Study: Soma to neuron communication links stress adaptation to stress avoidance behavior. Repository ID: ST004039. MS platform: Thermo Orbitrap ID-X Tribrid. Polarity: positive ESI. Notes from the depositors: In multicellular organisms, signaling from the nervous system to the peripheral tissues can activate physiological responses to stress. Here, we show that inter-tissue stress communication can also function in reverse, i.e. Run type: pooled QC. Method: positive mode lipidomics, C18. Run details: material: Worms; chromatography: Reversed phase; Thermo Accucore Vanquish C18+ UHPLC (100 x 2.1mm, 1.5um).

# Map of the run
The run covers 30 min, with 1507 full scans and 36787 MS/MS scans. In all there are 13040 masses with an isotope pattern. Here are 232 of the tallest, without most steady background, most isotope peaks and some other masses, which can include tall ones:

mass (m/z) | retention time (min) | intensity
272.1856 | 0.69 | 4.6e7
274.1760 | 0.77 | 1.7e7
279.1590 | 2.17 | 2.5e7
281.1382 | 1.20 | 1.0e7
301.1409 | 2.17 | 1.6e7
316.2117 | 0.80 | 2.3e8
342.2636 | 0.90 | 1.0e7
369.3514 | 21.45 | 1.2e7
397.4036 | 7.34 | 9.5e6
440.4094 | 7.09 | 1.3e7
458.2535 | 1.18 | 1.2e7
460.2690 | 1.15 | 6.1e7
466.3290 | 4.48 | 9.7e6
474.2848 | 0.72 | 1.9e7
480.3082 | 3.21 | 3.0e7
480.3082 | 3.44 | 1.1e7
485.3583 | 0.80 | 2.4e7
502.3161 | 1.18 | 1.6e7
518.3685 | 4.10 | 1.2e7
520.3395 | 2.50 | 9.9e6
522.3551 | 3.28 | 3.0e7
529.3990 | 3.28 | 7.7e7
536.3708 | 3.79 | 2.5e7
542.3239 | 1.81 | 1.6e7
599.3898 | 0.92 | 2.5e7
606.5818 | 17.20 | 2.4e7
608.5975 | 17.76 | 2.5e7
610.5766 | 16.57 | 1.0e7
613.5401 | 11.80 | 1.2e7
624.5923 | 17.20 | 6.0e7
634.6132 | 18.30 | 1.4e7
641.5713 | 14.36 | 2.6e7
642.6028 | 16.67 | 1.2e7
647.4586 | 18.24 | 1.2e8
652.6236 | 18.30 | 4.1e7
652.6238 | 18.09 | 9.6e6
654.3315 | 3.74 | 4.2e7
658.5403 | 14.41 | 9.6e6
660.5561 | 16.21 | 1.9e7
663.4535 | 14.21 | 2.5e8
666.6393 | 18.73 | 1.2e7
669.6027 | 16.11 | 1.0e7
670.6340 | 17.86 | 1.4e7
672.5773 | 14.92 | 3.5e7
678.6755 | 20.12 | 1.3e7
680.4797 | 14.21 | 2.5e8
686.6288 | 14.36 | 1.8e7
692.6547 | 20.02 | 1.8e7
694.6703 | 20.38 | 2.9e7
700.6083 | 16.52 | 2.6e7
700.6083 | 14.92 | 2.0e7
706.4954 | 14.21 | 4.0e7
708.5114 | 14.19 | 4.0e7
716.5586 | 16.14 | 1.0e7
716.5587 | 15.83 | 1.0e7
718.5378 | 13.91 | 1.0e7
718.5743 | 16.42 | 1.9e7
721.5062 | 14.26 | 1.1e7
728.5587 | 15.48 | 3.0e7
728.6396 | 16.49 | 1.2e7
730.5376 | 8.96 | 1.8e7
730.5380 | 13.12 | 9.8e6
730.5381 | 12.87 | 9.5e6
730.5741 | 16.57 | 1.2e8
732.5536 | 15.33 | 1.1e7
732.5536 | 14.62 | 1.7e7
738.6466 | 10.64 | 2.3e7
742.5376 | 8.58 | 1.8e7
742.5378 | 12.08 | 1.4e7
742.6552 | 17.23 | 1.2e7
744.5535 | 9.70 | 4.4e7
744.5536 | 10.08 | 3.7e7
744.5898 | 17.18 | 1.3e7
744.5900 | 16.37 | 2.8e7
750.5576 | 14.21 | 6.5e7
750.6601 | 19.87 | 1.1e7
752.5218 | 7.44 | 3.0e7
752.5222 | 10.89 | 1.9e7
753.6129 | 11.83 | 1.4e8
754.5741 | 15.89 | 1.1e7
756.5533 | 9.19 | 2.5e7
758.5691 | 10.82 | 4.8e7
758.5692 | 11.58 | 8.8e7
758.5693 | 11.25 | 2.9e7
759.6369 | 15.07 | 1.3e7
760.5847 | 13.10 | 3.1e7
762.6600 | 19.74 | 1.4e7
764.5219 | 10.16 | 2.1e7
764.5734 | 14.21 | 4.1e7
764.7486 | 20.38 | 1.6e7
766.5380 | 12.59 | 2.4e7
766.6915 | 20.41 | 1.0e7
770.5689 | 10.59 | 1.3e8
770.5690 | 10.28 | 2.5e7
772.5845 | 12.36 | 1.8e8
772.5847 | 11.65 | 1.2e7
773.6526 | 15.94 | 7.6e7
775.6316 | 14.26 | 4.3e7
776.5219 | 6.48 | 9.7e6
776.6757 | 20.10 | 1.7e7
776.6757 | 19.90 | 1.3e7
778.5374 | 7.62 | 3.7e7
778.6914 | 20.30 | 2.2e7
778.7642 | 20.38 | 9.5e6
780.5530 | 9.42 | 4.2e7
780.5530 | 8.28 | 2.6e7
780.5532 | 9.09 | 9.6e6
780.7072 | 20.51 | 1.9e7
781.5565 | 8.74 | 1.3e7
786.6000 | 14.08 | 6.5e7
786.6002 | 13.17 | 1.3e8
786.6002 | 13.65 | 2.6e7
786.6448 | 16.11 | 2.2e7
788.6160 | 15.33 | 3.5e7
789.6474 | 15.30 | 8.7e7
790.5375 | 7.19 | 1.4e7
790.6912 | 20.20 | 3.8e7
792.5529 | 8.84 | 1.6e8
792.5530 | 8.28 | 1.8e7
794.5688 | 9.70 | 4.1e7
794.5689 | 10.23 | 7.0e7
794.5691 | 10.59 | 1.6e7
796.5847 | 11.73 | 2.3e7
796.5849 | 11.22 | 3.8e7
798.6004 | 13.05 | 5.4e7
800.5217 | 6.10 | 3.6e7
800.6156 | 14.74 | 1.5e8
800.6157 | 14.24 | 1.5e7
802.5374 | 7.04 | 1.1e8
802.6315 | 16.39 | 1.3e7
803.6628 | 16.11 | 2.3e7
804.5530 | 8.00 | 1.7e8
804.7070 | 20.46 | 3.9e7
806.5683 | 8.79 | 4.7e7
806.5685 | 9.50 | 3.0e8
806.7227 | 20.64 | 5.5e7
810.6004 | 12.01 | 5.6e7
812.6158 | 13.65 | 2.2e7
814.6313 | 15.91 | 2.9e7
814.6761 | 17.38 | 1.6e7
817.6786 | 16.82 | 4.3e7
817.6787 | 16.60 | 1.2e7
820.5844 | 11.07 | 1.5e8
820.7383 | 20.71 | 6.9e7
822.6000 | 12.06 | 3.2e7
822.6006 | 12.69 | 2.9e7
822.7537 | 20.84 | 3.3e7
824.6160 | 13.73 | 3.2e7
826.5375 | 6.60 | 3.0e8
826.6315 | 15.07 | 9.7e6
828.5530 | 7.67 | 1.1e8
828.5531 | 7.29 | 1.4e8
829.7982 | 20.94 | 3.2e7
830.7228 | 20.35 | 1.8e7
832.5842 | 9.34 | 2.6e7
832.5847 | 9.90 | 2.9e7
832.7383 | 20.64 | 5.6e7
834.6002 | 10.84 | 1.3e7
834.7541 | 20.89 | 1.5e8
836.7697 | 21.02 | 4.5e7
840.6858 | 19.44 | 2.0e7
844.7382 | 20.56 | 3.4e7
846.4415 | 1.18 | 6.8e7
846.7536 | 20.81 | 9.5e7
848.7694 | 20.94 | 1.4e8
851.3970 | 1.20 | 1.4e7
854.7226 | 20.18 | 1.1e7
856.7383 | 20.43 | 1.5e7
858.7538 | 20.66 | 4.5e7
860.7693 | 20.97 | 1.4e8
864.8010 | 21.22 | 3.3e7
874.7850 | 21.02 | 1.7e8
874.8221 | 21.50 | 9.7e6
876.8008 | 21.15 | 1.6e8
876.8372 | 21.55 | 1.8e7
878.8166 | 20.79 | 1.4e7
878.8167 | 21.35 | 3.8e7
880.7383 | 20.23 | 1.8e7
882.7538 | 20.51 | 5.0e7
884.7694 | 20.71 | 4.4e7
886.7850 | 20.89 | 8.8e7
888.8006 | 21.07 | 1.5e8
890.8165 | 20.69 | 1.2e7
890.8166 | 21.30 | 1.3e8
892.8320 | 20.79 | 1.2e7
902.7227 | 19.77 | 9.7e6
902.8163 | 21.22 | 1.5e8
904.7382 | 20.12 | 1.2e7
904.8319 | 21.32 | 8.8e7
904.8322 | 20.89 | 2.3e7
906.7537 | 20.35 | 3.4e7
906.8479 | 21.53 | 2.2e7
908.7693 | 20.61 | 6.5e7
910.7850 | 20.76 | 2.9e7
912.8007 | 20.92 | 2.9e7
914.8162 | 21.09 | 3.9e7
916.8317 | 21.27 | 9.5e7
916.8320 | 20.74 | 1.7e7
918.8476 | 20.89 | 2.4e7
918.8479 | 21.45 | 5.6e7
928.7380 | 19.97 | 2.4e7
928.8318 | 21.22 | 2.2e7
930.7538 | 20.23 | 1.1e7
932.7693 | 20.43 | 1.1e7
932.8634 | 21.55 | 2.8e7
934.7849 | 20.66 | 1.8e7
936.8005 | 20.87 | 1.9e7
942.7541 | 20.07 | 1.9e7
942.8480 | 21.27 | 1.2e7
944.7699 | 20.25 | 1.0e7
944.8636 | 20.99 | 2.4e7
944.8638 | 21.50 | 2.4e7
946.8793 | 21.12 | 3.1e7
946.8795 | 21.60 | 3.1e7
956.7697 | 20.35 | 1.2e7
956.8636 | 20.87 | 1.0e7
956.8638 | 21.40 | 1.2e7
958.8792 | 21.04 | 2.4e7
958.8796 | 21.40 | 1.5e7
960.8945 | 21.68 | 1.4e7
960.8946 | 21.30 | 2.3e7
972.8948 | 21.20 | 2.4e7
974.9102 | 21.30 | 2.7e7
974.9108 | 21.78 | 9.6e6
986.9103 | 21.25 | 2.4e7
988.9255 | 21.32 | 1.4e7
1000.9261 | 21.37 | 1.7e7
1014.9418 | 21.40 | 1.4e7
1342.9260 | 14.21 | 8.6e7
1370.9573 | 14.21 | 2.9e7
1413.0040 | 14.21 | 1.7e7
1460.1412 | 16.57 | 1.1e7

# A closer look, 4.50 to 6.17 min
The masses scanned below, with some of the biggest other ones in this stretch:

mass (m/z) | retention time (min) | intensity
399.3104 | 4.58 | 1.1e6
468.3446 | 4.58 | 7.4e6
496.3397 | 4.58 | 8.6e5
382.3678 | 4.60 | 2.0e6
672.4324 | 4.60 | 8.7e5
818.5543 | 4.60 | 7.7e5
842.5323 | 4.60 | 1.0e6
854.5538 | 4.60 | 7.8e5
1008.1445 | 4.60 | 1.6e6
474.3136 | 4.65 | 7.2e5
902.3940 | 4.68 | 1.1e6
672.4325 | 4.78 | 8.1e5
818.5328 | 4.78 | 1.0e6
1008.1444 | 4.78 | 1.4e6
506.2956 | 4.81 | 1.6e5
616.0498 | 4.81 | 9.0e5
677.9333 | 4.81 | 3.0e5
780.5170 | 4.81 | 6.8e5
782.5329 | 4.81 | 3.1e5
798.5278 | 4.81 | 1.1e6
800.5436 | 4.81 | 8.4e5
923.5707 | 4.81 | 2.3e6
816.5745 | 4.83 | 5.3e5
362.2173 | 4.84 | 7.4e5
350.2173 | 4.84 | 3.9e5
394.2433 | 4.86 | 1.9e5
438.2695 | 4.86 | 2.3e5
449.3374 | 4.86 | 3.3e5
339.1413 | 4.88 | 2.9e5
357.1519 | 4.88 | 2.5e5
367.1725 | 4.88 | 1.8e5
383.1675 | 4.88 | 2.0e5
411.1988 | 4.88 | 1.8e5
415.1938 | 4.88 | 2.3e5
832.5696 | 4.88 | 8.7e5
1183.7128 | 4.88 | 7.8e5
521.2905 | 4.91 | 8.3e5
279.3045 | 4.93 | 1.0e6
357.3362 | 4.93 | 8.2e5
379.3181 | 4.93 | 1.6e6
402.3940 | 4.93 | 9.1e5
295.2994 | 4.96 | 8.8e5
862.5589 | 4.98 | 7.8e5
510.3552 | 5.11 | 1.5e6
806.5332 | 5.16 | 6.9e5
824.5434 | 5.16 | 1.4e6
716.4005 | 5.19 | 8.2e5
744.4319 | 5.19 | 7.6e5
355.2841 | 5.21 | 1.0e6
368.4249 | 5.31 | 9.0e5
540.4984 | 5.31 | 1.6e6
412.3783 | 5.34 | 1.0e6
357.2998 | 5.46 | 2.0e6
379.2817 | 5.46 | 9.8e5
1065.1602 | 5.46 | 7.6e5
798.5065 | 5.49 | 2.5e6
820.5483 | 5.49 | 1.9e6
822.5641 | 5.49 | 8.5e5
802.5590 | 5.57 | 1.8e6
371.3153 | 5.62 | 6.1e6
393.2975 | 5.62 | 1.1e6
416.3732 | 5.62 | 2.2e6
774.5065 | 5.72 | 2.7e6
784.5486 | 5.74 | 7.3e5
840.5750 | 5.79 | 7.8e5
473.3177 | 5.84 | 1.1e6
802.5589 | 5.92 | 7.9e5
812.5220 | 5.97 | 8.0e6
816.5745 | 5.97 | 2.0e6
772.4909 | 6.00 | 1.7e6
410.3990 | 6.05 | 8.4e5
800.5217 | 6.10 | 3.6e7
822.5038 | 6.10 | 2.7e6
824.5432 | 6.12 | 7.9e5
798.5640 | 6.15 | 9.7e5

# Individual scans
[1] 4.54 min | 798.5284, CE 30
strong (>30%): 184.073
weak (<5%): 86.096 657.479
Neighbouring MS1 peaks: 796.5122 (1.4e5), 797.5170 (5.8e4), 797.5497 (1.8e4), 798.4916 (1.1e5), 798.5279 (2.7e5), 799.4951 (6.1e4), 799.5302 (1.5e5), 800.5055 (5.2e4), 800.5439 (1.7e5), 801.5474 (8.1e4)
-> Ion C43H77NO10P+, likely [M+H]+ of C43H76NO10P; structure open. Likely class: Glycerophospholipids.
Peak formulas, by exact mass: 86.096 C5H12N+; 184.073 C5H15NO4P+
Structure candidates for C43H76NO10P [M+H]+, most likely first: CCCCCCCCCCCCCCC(=O)OCC(COP(=O)([O-])OCC[N+](C)(C)C)OC(=O)CCCC=CCC1C=CC(=O)C1C=CC(O)CCCCC: 15%; CCCCCCCCCCCCCCC(=O)OC(COC(=O)CCCC=CCC1C=CC(=O)C1C=CC(O)CCCCC)COP(=O)([O-])OCC[N+](C)(C)C: 7%; not listed: 78%

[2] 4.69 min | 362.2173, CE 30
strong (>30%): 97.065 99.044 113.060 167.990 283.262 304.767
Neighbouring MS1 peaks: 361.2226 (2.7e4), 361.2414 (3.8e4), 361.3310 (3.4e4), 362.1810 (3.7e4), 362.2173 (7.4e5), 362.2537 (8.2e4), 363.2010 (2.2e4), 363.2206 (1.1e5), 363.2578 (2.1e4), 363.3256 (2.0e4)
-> The ion is C17H32NO7+. A better scan would help confirm this.
Peak formulas, by exact mass: 97.065 C6H9O+; 99.044 C5H7O2+; 113.060 C6H9O2+
Structure candidates for C17H28O7 [M+NH4]+, most likely first: [6-oxo-6-(2-prop-2-enoyloxyethoxy)hexyl] 6-hydroxyhexanoate, C=CC(=O)OCCOC(=O)CCCCCOC(=O)CCCCCO: 22%; not listed: 78%

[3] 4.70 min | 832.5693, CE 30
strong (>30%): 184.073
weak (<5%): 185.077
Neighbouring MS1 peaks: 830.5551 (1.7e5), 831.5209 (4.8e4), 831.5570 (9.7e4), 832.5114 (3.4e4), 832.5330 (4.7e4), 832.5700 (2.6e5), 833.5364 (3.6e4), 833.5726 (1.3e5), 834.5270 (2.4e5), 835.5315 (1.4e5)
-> Tentative composition C44H83NO11P+.
Peak formulas, by exact mass: 184.073 C5H15NO4P+

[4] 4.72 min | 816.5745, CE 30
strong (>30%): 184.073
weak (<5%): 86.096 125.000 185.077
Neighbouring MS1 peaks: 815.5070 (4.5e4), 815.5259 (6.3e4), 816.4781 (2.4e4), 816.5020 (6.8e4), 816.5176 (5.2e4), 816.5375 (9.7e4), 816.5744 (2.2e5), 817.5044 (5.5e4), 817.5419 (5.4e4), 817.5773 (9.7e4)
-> Tentative composition C44H83NO10P+. Likely class: Glycerophospholipids. The spectrum may be mixed.
Peak formulas, by exact mass: 184.073 C5H15NO4P+

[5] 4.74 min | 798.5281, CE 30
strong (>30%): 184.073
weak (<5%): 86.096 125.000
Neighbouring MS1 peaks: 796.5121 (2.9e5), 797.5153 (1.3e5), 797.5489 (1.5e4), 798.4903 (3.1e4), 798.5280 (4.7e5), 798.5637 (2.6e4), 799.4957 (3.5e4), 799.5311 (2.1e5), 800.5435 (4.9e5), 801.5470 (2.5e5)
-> Ion C43H77NO10P+, likely [M+H]+ of C43H76NO10P; structure open. Likely class: Glycerophospholipids.
Peak formulas, by exact mass: 184.073 C5H15NO4P+
Structure candidates for C43H76NO10P [M+H]+, most likely first: CCCCCCCCCCCCCCC(=O)OCC(COP(=O)([O-])OCC[N+](C)(C)C)OC(=O)CCCC=CCC1C=CC(=O)C1C=CC(O)CCCCC: 15%; CCCCCCCCCCCCCCC(=O)OC(COC(=O)CCCC=CCC1C=CC(=O)C1C=CC(O)CCCCC)COP(=O)([O-])OCC[N+](C)(C)C: 7%; not listed: 78%

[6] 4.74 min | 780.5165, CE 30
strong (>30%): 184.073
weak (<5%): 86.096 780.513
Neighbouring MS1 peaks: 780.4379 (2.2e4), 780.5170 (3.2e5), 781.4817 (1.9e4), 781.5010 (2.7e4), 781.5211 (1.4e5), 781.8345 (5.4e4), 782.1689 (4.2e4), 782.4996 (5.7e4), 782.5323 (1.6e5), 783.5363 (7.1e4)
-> Tentative composition C43H75NO9P+.
Peak formulas, by exact mass: 184.073 C5H15NO4P+; 780.513 C43H75NO9P+ precursor

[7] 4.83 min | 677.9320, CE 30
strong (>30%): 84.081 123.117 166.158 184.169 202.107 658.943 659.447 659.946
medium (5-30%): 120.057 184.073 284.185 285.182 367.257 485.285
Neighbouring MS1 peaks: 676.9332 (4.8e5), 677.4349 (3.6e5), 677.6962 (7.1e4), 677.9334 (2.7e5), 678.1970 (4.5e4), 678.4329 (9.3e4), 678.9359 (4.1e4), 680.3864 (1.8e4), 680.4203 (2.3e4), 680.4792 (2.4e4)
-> Small ions: 166.158 C11H20N+, 123.117 C9H15+, 84.081 C5H10N+. Often a marker: 84.081 (lysine or pipecolate immonium); isomers are possible. The spectrum may be mixed.

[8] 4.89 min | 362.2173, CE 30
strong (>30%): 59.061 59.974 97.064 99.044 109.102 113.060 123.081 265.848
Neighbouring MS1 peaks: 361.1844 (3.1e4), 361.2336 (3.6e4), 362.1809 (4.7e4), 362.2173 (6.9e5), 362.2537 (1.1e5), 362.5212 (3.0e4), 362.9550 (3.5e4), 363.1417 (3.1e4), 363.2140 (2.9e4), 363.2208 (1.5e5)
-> Ion C17H32NO7+, likely [M+NH4]+ of C17H28O7; structure open. A better scan would help confirm this.
Peak formulas, by exact mass: 97.064 C6H9O+; 99.044 C5H7O2+; 109.102 C8H13+; 113.060 C6H9O2+; 123.081 C8H11O+

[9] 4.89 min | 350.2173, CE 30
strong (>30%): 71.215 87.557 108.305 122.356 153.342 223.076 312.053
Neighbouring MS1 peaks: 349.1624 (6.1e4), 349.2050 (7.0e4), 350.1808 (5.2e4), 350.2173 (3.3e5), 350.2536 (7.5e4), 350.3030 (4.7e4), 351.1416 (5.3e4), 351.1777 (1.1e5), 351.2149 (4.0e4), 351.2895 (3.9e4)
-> Tentative composition C16H32NO7+. A better scan would help confirm this. Much of the strong signal is not assigned to this ion.

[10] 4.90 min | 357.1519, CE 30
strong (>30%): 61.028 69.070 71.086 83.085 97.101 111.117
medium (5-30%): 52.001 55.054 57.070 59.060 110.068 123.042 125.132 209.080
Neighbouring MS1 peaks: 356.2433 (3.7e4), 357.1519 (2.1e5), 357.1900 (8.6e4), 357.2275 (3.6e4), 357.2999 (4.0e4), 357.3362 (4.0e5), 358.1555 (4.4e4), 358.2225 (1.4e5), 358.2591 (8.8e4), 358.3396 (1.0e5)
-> Formula candidates: C15H26NaO8+, score 0.66; C13H21N6O6+, score 0.22. The first would be C15H26O8 as [M+Na]+. If C15H26NaO8+: fragments: 125.132 C9H17+, 123.042 C5H8NaO2+, 111.117 C8H15+, 97.101 C7H13+, 83.085 C6H11+, 71.086 C5H11+, 69.070 C5H9+, 61.028 C2H5O2+, 57.070 C4H9+, 55.054 C4H7+. The spectrum may be mixed.

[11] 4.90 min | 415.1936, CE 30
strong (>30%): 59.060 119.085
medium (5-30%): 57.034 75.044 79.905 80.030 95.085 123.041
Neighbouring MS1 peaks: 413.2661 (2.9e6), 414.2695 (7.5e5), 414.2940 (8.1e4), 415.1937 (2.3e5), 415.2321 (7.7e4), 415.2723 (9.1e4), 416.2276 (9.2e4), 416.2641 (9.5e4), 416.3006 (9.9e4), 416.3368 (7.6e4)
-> Small ions: 119.085 C9H11+, 95.085 C7H11+, 75.044 C3H7O2+, 59.060 C2H7N2+, 57.034 C3H5O+. Formula candidates: C16H27N6O7+, score 0.41. The spectrum may be mixed.

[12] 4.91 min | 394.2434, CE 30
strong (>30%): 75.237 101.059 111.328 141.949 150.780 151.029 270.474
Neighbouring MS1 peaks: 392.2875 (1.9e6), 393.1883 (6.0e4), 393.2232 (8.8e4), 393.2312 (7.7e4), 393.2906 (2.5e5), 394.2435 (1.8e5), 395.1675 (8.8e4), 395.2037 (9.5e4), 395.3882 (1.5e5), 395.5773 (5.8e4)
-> Tentative composition C18H36NO8+. Another ion of the same compound would help confirm this. Much of the strong signal is not assigned to this ion.

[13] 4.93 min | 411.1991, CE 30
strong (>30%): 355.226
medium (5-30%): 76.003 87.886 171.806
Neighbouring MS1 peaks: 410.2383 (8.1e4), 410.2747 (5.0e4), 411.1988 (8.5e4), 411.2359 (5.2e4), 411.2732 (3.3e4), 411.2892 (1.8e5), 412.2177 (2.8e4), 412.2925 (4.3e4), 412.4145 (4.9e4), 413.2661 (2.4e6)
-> Tentative composition C19H32NaO8+. Another ion of the same compound would help confirm this. Much of the strong signal is not assigned to this ion. The spectrum may be mixed.

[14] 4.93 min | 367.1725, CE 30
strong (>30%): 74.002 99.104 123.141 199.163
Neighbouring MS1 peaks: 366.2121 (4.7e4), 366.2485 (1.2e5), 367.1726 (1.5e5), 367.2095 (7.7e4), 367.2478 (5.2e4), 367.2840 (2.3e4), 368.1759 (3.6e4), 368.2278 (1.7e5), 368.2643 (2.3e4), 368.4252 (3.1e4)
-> The ion is C17H28NaO7+. Another ion of the same compound would help confirm this. Much of the strong signal is not assigned to this ion. The spectrum may be mixed.

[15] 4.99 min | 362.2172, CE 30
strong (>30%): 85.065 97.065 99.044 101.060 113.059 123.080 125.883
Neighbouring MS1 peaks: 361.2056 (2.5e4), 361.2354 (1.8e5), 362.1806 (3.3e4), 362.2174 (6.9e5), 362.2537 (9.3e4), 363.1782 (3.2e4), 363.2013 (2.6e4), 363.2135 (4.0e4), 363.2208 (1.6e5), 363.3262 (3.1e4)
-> The ion is C17H32NO7+.
Peak formulas, by exact mass: 85.065 C5H9O+; 97.065 C6H9O+; 99.044 C5H7O2+; 101.060 C5H9O2+; 113.059 C6H9O2+; 123.080 C8H11O+
Structure candidates for C17H28O7 [M+NH4]+, most likely first: [6-oxo-6-(2-prop-2-enoyloxyethoxy)hexyl] 6-hydroxyhexanoate, C=CC(=O)OCCOC(=O)CCCCCOC(=O)CCCCCO: 11%; C=CC(=O)OCCCOC(C1COC(C)(C)O1)C1COC(C)(C)O1: 4%; not listed: 85%

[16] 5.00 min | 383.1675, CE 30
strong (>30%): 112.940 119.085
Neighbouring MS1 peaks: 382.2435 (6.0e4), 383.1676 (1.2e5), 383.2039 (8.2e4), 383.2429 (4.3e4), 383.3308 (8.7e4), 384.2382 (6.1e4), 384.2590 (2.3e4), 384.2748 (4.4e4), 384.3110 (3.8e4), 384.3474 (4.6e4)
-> The ion is C17H28NaO8+. Another ion of the same compound would help confirm this.
Peak formulas, by exact mass: 119.085 C9H11+

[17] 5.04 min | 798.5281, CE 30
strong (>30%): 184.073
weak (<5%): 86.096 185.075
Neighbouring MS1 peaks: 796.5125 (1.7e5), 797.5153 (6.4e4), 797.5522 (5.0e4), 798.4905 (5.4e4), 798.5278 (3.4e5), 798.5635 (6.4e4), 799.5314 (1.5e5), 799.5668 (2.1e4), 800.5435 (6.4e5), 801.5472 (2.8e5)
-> Tentative composition C43H77NO10P+. Likely class: Glycerophospholipids.
Peak formulas, by exact mass: 184.073 C5H15NO4P+

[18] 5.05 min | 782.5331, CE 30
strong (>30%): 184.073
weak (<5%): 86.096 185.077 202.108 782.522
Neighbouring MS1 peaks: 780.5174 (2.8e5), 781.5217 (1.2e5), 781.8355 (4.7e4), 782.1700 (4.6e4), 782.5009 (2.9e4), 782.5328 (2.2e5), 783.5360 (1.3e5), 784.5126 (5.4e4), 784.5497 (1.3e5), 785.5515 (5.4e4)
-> Tentative composition C43H77NO9P+.
Peak formulas, by exact mass: 184.073 C5H15NO4P+; 782.522 C43H77NO9P+ precursor

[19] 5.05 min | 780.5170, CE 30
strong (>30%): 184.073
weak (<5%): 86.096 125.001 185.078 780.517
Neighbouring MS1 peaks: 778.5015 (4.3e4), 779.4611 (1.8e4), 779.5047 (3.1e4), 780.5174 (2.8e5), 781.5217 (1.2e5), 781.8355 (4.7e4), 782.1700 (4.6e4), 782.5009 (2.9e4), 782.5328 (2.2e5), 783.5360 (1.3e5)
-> Tentative composition C43H75NO9P+. Likely class: Glycerophospholipids. A better scan would help confirm this.
Peak formulas, by exact mass: 86.096 C5H12N+; 184.073 C5H15NO4P+; 780.517 C43H75NO9P+ precursor

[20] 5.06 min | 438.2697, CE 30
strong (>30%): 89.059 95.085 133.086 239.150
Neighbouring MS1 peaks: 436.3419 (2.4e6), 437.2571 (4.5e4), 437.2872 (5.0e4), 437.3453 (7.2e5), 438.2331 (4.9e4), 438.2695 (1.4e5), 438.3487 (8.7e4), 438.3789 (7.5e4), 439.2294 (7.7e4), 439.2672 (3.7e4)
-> Tentative composition C20H40NO9+. Another ion of the same compound would help confirm this. The spectrum may be mixed.
Peak formulas, by exact mass: 89.059 C4H9O2+; 95.085 C7H11+; 133.086 C6H13O3+

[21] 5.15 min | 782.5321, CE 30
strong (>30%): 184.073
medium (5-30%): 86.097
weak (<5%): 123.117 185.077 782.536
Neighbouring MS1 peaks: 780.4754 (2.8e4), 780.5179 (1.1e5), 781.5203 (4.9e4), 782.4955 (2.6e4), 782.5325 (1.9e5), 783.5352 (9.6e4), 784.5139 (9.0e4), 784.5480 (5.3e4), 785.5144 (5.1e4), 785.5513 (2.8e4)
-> Tentative composition C43H77NO9P+.
Peak formulas, by exact mass: 86.097 C5H12N+; 184.073 C5H15NO4P+; 782.536 C43H77NO9P+ precursor

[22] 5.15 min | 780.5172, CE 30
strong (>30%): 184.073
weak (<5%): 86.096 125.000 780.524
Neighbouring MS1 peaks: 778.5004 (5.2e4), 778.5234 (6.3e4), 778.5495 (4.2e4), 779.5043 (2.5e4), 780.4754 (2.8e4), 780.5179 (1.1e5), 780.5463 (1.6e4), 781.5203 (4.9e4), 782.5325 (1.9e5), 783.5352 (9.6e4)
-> Tentative composition C43H75NO9P+. Likely class: Glycerophospholipids. A better scan would help confirm this.
Peak formulas, by exact mass: 184.073 C5H15NO4P+; 780.524 C43H75NO9P+ precursor

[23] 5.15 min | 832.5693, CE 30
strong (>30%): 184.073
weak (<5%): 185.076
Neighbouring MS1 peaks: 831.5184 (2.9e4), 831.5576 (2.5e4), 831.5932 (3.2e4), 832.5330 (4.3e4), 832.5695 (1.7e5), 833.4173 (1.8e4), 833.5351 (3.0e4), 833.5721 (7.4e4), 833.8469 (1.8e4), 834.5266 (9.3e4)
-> Tentative composition C44H83NO11P+.
Peak formulas, by exact mass: 184.073 C5H15NO4P+

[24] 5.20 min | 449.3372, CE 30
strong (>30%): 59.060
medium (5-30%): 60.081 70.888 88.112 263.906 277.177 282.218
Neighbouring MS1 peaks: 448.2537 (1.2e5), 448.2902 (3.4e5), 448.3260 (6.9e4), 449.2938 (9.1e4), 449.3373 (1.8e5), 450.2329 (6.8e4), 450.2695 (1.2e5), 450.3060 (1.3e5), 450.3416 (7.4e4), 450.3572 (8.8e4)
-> Tentative composition C26H45N2O4+. A better scan would help confirm this.
Peak formulas, by exact mass: 59.060 C2H7N2+; 60.081 C3H10N+; 88.112 C5H14N+

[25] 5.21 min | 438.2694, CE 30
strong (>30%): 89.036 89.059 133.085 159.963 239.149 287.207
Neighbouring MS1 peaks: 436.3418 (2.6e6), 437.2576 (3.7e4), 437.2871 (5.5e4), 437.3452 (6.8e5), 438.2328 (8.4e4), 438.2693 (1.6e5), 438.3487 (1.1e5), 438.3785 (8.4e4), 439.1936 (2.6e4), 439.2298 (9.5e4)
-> Tentative composition C20H40NO9+. Another ion of the same compound would help confirm this. The spectrum may be mixed.
Peak formulas, by exact mass: 89.059 C4H9O2+; 133.085 C6H13O3+; 159.963 C4O7+•; 239.149 C10H23O6+ (loss of C10H17NO3)

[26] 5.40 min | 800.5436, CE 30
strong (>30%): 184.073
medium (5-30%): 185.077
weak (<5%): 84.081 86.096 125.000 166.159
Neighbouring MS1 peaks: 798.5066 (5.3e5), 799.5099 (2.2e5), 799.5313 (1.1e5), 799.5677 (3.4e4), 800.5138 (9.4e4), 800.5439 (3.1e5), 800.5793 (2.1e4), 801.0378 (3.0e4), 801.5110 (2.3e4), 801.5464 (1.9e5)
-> Ion C43H79NO10P+, likely [M+H]+ of C43H78NO10P; structure open. Likely class: Glycerophospholipids.
Peak formulas, by exact mass: 184.073 C5H15NO4P+

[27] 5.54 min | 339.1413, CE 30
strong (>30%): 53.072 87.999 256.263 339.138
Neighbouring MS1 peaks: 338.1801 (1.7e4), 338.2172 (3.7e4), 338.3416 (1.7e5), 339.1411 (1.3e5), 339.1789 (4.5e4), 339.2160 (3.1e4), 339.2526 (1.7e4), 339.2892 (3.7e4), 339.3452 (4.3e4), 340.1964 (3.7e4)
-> The ion is C15H24NaO7+. Another ion of the same compound would help confirm this. The spectrum may be mixed.

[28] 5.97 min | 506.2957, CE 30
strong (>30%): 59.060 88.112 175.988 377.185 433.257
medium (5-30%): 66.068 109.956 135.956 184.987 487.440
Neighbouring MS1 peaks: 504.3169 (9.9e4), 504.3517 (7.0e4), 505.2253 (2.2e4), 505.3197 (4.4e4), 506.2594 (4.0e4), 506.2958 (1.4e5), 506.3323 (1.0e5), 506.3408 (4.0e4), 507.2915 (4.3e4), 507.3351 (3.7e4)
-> Small ions: 88.112 C5H14N+, 59.060 C2H7N2+. The spectrum may be mixed.

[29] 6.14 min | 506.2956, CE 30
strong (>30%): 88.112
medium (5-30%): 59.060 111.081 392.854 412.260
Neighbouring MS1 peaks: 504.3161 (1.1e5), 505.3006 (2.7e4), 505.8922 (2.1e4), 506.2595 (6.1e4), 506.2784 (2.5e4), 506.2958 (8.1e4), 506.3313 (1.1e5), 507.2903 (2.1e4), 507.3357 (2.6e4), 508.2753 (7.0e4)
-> Small ions: 88.112 C5H14N+, 59.060 C2H7N2+. The spectrum may be mixed.

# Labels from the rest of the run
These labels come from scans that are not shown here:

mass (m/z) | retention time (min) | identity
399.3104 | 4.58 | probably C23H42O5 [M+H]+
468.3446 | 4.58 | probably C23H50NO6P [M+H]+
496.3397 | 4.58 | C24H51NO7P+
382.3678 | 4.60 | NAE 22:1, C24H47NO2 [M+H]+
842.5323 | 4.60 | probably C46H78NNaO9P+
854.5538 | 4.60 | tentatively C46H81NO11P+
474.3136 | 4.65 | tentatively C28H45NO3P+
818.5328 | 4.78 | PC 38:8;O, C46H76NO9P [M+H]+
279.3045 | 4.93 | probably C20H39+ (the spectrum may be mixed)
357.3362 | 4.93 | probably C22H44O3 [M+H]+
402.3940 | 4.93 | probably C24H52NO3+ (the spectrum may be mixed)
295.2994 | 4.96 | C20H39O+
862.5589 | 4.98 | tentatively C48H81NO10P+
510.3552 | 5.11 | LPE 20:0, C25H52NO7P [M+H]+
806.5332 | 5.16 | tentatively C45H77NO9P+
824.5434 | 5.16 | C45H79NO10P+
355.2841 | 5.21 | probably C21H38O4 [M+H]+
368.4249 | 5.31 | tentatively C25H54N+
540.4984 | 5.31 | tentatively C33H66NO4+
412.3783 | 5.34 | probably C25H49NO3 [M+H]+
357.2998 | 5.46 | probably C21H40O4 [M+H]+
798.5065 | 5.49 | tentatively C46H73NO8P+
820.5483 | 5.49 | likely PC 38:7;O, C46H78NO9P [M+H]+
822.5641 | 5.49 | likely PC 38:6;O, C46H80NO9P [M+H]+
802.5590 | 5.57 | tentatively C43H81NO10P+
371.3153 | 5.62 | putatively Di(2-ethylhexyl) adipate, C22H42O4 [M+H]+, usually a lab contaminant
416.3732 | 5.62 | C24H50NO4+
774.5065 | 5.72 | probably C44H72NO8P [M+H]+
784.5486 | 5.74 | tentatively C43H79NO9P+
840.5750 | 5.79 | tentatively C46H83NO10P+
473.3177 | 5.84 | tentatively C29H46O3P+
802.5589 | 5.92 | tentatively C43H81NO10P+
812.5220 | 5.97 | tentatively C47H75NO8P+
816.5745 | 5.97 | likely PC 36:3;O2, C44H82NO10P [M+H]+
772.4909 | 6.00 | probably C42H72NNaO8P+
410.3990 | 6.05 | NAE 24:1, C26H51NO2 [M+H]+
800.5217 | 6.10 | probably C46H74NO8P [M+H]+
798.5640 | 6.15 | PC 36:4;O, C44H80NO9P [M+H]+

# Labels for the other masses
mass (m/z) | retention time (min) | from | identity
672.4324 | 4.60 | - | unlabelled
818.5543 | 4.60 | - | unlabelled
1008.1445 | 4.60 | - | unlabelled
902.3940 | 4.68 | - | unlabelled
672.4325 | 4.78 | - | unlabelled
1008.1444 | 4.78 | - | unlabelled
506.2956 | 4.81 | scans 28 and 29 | unlabelled
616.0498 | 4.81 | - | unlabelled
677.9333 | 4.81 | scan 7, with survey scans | probably an isotope peak of 676.9333
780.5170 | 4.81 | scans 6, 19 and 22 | tentatively C43H75NO9P+
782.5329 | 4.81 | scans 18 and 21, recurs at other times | tentatively C43H77NO9P+ (perhaps background, or a peak's tail)
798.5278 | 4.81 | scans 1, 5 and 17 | probably C43H76NO10P [M+H]+
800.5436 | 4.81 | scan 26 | probably C43H78NO10P [M+H]+
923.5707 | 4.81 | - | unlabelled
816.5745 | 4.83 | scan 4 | tentatively C44H83NO10P+ (the spectrum may be mixed)
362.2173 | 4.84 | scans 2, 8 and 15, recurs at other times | probably C17H28O7 [M+NH4]+ (perhaps background, or a peak's tail)
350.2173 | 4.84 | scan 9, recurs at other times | tentatively C16H32NO7+ (the spectrum may be mixed) (perhaps background, or a peak's tail)
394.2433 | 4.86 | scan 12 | tentatively C18H36NO8+ (the spectrum may be mixed)
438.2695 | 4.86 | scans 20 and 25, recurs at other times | tentatively C20H40NO9+ (the spectrum may be mixed) (perhaps background, or a peak's tail)
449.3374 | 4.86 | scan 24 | tentatively C26H45N2O4+
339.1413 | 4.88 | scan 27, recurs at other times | probably C15H24NaO7+ (the spectrum may be mixed) (perhaps background, or a peak's tail)
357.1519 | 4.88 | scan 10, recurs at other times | unlabelled (perhaps background, or a peak's tail)
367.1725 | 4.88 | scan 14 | probably C17H28NaO7+ (the spectrum may be mixed)
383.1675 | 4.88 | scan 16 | probably C17H28NaO8+
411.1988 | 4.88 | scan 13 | tentatively C19H32NaO8+ (the spectrum may be mixed)
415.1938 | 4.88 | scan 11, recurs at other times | unlabelled (perhaps background, or a peak's tail)
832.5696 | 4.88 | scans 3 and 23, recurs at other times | tentatively C44H83NO11P+ (perhaps background, or a peak's tail)
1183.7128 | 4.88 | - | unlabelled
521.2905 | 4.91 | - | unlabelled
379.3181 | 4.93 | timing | probably [M+Na]+ of the molecule that gives 357.3362 (C22H44O3)
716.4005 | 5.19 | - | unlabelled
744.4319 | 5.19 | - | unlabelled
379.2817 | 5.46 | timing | probably [M+Na]+ of the molecule that gives 357.2998 (C21H40O4)
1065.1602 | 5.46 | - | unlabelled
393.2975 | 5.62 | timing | probably [M+Na]+ of the molecule that gives 371.3153 (putatively Di(2-ethylhexyl) adipate), usually a lab contaminant
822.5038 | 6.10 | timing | probably [M+Na]+ of the molecule that gives 800.5217 (C46H74NO8P)
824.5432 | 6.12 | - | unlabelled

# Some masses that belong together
- At 4.93 min, 2 masses probably come from one molecule, C22H44O3: 357.3362 [M+H]+ and 379.3181 [M+Na]+.
- At 5.46 min, 2 masses probably come from one molecule, C21H40O4: 357.2998 [M+H]+ and 379.2817 [M+Na]+.
- At 5.62 min, 2 masses probably come from one molecule, putatively Di(2-ethylhexyl) adipate (C22H42O4), usually a lab contaminant: 371.3153 [M+H]+ and 393.2975 [M+Na]+.
- At 6.10 min, 2 masses probably come from one molecule, C46H74NO8P: 800.5217 [M+H]+ and 822.5038 [M+Na]+.